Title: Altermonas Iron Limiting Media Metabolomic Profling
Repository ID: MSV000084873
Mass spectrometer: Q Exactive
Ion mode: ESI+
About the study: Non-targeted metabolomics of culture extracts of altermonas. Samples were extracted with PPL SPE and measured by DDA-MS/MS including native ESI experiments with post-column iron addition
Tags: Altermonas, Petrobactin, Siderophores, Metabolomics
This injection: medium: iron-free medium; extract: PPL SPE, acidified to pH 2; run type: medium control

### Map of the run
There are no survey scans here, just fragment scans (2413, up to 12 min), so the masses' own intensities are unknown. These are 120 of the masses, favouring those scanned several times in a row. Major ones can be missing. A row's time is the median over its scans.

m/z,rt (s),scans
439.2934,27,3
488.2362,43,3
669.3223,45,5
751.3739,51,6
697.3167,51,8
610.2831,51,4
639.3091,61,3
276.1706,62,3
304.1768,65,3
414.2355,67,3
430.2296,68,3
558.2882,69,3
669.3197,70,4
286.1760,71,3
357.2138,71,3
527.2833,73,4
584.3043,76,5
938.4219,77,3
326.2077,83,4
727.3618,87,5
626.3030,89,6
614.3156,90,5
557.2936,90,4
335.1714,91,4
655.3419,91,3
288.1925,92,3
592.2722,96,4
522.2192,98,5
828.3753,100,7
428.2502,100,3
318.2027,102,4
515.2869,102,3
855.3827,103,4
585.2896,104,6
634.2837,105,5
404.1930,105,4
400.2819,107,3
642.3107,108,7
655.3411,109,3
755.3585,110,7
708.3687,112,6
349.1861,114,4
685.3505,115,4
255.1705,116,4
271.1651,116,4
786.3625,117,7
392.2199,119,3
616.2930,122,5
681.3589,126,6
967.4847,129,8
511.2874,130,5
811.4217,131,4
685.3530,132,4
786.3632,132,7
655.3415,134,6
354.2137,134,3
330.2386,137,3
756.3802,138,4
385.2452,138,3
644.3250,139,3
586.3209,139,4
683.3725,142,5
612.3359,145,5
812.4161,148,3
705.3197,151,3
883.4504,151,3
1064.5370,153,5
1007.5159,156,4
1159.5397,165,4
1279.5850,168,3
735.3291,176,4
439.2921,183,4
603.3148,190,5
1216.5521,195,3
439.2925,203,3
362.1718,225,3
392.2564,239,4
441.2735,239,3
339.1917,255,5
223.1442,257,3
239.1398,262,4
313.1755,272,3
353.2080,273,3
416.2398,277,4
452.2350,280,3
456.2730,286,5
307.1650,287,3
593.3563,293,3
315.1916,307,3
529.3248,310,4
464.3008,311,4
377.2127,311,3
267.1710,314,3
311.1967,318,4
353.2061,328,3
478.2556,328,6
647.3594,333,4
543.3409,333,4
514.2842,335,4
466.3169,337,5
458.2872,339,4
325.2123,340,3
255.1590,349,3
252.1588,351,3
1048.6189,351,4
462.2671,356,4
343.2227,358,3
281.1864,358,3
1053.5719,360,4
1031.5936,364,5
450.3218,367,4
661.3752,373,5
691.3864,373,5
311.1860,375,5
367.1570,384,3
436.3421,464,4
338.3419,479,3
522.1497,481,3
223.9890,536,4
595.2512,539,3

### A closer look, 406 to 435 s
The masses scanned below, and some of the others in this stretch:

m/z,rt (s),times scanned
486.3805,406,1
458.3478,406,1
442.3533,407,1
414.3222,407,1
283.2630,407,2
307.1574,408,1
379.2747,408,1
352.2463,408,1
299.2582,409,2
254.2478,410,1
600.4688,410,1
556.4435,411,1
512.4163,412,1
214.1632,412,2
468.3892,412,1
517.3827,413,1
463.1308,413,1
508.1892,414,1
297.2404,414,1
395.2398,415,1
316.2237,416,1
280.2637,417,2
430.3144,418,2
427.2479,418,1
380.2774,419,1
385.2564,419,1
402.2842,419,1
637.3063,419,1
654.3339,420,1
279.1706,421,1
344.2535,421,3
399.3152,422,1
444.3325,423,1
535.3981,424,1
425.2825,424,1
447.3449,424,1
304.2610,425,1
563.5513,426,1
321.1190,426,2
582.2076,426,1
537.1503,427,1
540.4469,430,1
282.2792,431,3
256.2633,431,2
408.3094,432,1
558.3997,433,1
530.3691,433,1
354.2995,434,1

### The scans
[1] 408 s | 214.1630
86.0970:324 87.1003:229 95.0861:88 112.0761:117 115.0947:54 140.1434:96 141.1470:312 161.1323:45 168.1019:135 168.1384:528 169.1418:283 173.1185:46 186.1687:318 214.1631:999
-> Neutral losses: CO to 186.1687, CH3NO to 169.1418. By mass alone: 140.1434 C9H18N+, 95.0861 C7H11+, 86.0970 C5H12N+. Commonly read as 86.0970 (leucine or isoleucine immonium), though other structures fit. Formula: undetermined. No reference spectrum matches.

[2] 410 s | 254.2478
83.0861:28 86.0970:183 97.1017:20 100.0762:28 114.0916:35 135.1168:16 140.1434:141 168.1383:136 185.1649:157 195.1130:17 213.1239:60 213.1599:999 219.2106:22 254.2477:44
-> By mass alone: 140.1434 C9H18N+, 86.0970 C5H12N+. Commonly read as 86.0970 (leucine or isoleucine immonium), though other structures fit. Formula: undetermined. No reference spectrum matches.

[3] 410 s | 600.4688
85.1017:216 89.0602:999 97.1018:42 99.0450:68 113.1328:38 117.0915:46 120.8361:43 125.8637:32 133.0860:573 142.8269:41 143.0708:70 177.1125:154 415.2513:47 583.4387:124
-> [M+NH4]+ of C30H62O10; probably Polidocanol, CCCCCCCCCCCCOCCOCCOCCOCCOCCOCCOCCOCCOCCO or a near isomer. Estimated probability 0.84. Likely class: Organooxygen compounds.

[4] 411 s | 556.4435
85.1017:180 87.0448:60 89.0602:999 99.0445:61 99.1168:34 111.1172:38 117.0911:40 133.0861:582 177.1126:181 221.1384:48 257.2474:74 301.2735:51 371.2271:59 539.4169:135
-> Neutral losses: NH3 to 539.4169. Tentatively Octaethylene glycol monododecyl ether, CCCCCCCCCCCCOCCOCCOCCOCCOCCOCCOCCOCCO or a related isomer (C28H58O9, [M+NH4]+). Estimated probability 0.58.

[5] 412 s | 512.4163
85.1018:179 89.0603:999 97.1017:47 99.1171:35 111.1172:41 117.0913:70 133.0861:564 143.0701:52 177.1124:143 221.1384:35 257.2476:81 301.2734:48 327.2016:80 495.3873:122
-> [M+NH4]+ of C26H54O8; probably Dodecylheptaglycol, CCCCCCCCCCCCOCCOCCOCCOCCOCCOCCOCCO or a near isomer. Estimated probability 0.70. Likely class: Organooxygen compounds.

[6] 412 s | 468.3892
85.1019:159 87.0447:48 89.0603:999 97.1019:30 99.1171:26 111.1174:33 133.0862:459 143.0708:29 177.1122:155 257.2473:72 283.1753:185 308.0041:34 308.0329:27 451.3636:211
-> Neutral losses: NH3 to 451.3636. C24H54NO7+; most likely C24H50O7 as [M+NH4]+. No structure assigned. Estimated probability 0.82. Likely class: Organooxygen compounds.
Possible structures for C24H50O7 [M+NH4]+ (probability): Hexaethylene glycol monododecyl ether, CCCCCCCCCCCCOCCOCCOCCOCCOCCOCCO 0.38; CCCCCCCCCCC(C)OCCOCCOCCOCCOCCOCCO (in silico) 0.05; something else 0.57

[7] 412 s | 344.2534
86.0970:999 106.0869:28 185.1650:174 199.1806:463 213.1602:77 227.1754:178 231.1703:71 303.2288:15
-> Tentatively Val-Leu-Ile, CCC(C)C(NC(=O)C(CC(C)C)NC(=O)C(N)C(C)C)C(=O)O or a related isomer (C17H33N3O4, [M+H]+). Estimated probability 0.51.

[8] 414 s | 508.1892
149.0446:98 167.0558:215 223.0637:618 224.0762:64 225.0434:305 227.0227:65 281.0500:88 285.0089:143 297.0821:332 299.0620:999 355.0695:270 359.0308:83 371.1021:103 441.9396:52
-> Likely siloxane background ion. Estimated probability 0.95.

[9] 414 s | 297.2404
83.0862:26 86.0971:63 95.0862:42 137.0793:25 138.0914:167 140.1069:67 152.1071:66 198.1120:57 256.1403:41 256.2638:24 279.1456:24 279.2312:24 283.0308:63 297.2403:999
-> By mass alone: 95.0862 C7H11+, 86.0971 C5H12N+, 83.0862 C6H11+. Commonly read as 86.0971 (leucine or isoleucine immonium), though other structures fit. Formula: undetermined. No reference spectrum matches.

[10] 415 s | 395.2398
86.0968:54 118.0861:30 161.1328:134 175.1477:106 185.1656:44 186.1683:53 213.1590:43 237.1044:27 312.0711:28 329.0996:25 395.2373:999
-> By mass alone: 161.1328 C12H17+, 118.0861 C5H12NO2+, 86.0968 C5H12N+. Commonly read as 86.0968 (leucine or isoleucine immonium), though other structures fit. Candidate ion formulas, none certain: C17H35N2O8+ 0.10. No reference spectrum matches.

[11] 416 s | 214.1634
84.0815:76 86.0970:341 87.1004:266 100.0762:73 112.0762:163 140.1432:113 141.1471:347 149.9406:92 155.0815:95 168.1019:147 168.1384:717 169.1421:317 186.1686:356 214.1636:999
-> Neutral losses: CO to 186.1686. By mass alone: 140.1432 C9H18N+, 86.0970 C5H12N+, 84.0815 C5H10N+. Commonly read as 86.0970 (leucine or isoleucine immonium), though other structures fit. Formula: undetermined. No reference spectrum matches.

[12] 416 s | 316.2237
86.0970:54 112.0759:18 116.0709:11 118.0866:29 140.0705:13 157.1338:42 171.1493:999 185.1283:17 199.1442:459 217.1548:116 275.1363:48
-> Tentatively CC(C)C(N)C(=O)NC(C(=O)NC(C(=O)O)C(C)C)C(C)C or a related isomer (C15H29N3O4, [M+H]+). Estimated probability 0.51.
Possible structures for C15H29N3O4 [M+H]+ (probability): CC(C)C(N)C(=O)NC(C(=O)NC(C(=O)O)C(C)C)C(C)C 0.42; something else 0.58

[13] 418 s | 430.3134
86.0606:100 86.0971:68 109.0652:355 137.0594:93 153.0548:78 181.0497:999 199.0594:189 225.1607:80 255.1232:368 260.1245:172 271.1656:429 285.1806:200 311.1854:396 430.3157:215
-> By mass alone: 109.0652 C7H9O+, 86.0971 C5H12N+, 86.0606 C4H8NO+. Formula: undetermined. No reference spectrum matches.

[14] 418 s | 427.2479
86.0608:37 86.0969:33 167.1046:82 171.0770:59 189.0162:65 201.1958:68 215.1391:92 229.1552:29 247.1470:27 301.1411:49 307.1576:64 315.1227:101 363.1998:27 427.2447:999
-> By mass alone: 86.0969 C5H12N+, 86.0608 C4H8NO+. Commonly read as 86.0969 (leucine or isoleucine immonium), though other structures fit. Formula: undetermined. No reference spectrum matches.

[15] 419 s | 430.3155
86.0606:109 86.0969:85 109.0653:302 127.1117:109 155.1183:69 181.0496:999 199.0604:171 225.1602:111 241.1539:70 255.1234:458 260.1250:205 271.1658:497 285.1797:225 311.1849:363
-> By mass alone: 155.1183 C8H15N2O+, 109.0653 C7H9O+, 86.0969 C5H12N+, 86.0606 C4H8NO+. Formula: undetermined. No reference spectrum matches.

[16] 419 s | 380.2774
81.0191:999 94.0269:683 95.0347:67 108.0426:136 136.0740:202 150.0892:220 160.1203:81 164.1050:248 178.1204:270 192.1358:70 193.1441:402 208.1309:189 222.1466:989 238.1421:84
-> By mass alone: 95.0347 C3H3N4+. Formula: undetermined. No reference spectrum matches.

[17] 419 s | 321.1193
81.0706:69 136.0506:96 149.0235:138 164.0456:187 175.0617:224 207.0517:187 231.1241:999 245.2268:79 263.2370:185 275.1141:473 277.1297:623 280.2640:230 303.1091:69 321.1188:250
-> C14H17N4O5+; most likely C14H16N4O5 as [M+H]+. No structure assigned. Estimated probability 0.96. Likely class: Carboxylic acids and derivatives.

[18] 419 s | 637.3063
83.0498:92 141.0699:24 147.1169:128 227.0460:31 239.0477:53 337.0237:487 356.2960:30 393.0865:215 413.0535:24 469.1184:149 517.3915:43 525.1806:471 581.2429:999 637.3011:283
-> Neutral losses: C4H8 to 581.2429. Tentatively CC(C)(C)c1ccc(OP2(=O)OCC3(CO2)COP(=O)(Oc2ccc(C(C)(C)C)cc2C(C)(C)C)OC3)c(C(C)(C)C)c1 (C33H50O8P2, [M+H]+). Estimated probability 0.65. Likely class: Organic phosphoric acids and derivatives.
Possible structures for C33H50O8P2 [M+H]+ (probability): CC(C)(C)c1ccc(OP2(=O)OCC3(CO2)COP(=O)(Oc2ccc(C(C)(C)C)cc2C(C)(C)C)OC3)c(C(C)(C)C)c1 0.65; something else 0.35

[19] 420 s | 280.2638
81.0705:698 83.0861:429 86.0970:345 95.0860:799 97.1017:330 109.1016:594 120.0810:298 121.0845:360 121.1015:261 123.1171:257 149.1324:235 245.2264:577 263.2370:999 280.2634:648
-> Composition C18H34NO+; not identified further. Estimated probability 0.99.

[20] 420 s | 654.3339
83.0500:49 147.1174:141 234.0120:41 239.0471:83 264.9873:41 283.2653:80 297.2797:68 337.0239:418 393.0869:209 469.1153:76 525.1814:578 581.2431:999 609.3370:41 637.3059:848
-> Appears at about the same time as scan 18, and together they fit one molecule, C33H50O8P2, as [M+H]+ there and [M+NH4]+ here. Neutral losses: NH3 to 637.3059. Tentatively CC(C)(C)c1ccc(OP2(=O)OCC3(CO2)COP(=O)(Oc2ccc(C(C)(C)C)cc2C(C)(C)C)OC3)c(C(C)(C)C)c1 (C33H50O8P2, [M+NH4]+). Estimated probability 0.66. Likely class: Organic phosphoric acids and derivatives.
Possible structures for C33H50O8P2 [M+NH4]+ (probability): CC(C)(C)c1ccc(OP2(=O)OCC3(CO2)COP(=O)(Oc2ccc(C(C)(C)C)cc2C(C)(C)C)OC3)c(C(C)(C)C)c1 0.66; something else 0.34

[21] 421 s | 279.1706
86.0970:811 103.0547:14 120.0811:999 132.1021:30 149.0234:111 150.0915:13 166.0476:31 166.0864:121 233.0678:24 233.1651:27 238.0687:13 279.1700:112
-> [M+H]+ of C15H22N2O3; probably H-Leu-Phe-OH, CC(C)CC(N)C(=O)NC(Cc1ccccc1)C(=O)O or a near isomer. Estimated probability 0.74. Likely class: Carboxylic acids and derivatives.
Possible structures for C15H22N2O3 [M+H]+ (probability): H-Leu-Phe-OH, CC(C)CC(N)C(=O)NC(Cc1ccccc1)C(=O)O 0.31; H-Ile-Phe, CCC(C)C(N)C(=O)NC(Cc1ccccc1)C(=O)O 0.06; something else 0.63

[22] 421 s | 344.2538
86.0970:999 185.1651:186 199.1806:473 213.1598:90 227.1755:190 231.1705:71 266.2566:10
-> Tentatively Val-Leu-Ile, CCC(C)C(NC(=O)C(CC(C)C)NC(=O)C(N)C(C)C)C(=O)O or a related isomer (C17H33N3O4, [M+H]+). Estimated probability 0.51. Likely class: Polypeptides.

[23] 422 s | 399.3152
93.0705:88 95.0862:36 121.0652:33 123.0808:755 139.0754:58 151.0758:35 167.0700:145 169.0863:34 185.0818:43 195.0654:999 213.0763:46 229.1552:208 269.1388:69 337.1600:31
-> By mass alone: 123.0808 C8H11O+, 93.0705 C7H9+. Formula: undetermined. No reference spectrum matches.

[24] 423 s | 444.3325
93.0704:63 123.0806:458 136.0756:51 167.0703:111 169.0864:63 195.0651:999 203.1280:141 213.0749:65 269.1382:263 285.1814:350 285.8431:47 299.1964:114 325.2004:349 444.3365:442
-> C24H46NO6+; most likely C24H42O6 as [M+NH4]+. No structure assigned. Estimated probability 0.91.

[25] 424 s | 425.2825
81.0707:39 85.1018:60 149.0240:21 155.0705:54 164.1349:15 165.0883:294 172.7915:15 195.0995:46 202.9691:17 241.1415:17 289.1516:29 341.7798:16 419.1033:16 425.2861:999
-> By mass alone: 85.1018 C6H13+, 81.0707 C6H9+. Formula: undetermined. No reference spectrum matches.

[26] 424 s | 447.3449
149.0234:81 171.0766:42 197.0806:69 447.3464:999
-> Tentative composition C26H48NaO4+.

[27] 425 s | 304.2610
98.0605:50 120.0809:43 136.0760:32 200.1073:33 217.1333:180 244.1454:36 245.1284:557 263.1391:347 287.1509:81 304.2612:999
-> Composition C18H35NNaO+; not identified further. Another ion of the same compound would help confirm this.

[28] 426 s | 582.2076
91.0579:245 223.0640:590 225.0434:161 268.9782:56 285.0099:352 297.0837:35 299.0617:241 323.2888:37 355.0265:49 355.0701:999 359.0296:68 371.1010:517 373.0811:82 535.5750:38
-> Likely siloxane background ion. Estimated probability 0.95.

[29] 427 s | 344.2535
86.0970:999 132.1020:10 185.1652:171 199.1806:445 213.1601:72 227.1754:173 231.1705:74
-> Fragments: 199.1806 C11H23N2O+, 86.0970 C5H12N+. Tentatively Val-Leu-Ile, CCC(C)C(NC(=O)C(CC(C)C)NC(=O)C(N)C(C)C)C(=O)O or a related isomer (C17H33N3O4, [M+H]+). Estimated probability 0.51.

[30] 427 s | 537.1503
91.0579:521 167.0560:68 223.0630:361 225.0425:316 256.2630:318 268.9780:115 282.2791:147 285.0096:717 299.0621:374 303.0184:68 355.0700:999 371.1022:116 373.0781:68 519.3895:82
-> Likely siloxane background ion. Estimated probability 0.95.

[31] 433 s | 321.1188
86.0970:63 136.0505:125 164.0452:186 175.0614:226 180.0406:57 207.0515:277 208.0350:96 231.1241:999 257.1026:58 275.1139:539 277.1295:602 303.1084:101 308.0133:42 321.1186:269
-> C14H17N4O5+; most likely C14H16N4O5 as [M+H]+. No structure assigned. Estimated probability 0.99. Likely class: Carboxylic acids and derivatives.

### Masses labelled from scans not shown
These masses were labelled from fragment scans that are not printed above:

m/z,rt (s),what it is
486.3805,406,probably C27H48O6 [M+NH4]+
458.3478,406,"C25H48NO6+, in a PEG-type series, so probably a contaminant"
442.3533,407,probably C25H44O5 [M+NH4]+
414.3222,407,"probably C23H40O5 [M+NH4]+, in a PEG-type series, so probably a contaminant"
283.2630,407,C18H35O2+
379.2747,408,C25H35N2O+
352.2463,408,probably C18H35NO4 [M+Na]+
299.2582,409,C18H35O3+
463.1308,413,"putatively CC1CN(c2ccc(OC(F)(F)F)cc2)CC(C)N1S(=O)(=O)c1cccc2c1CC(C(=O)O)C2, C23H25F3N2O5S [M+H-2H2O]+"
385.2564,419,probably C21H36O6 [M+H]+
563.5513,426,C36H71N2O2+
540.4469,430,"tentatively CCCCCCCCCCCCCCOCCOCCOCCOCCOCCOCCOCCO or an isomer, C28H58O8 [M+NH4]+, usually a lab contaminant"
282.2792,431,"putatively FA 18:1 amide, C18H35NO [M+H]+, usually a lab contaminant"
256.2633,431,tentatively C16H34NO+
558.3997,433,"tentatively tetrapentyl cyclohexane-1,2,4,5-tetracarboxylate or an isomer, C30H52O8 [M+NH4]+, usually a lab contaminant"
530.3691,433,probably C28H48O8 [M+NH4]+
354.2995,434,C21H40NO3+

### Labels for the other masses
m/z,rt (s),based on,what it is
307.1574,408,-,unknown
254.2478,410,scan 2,unknown
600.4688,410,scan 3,"likely Polidocanol or an isomer, C30H62O10 [M+NH4]+, usually a lab contaminant"
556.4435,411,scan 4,"tentatively Octaethylene glycol monododecyl ether or an isomer, C28H58O9 [M+NH4]+, usually a lab contaminant"
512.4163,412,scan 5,"likely Dodecylheptaglycol or an isomer, C26H54O8 [M+NH4]+, usually a lab contaminant"
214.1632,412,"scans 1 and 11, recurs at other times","unknown (perhaps background, or a peak's tail)"
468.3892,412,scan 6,probably C24H50O7 [M+NH4]+
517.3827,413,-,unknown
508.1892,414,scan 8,probably a siloxane background ion
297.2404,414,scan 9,unknown
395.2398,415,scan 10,unknown
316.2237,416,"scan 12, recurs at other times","tentatively CC(C)C(N)C(=O)NC(C(=O)NC(C(=O)O)C(C)C)C(C)C or an isomer, C15H29N3O4 [M+H]+ (perhaps background, or a peak's tail)"
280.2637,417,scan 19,C18H34NO+
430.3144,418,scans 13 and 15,unknown
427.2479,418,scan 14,unknown
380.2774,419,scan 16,unknown
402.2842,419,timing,probably [M+NH4]+ of the molecule that gives 385.2564 (C21H36O6)
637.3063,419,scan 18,"tentatively CC(C)(C)c1ccc(OP2(=O)OCC3(CO2)COP(=O)(Oc2ccc(C(C)(C)C)cc2C(C)(C)C)OC3)c(C(C)(C)C)c1, C33H50O8P2 [M+H]+, usually a lab contaminant"
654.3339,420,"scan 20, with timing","probably [M+NH4]+ of the molecule that gives 637.3063 (C33H50O8P2), usually a lab contaminant"
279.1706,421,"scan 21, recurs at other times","likely H-Leu-Phe-OH or an isomer, C15H22N2O3 [M+H]+ (perhaps background, or a peak's tail)"
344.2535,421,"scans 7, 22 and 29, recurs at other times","tentatively Val-Leu-Ile or an isomer, C17H33N3O4 [M+H]+ (perhaps background, or a peak's tail)"
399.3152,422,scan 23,unknown
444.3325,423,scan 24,probably C24H42O6 [M+NH4]+
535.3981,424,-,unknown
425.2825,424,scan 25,unknown
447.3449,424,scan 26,tentatively C26H48NaO4+
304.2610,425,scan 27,probably C18H35NNaO+
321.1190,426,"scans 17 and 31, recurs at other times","probably C14H16N4O5 [M+H]+ (perhaps background, or a peak's tail)"
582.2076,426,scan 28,probably a siloxane background ion
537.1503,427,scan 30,probably a siloxane background ion
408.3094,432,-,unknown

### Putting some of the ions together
- At 419 s, 2 masses probably come from one molecule, C21H36O6: 385.2564 [M+H]+ and 402.2842 [M+NH4]+.
- At 419 s, 2 masses probably come from one molecule, tentatively CC(C)(C)c1ccc(OP2(=O)OCC3(CO2)COP(=O)(Oc2ccc(C(C)(C)C)cc2C(C)(C)C)OC3)c(C(C)(C)C)c1 (C33H50O8P2), usually a lab contaminant: 637.3063 [M+H]+ and 654.3339 [M+NH4]+.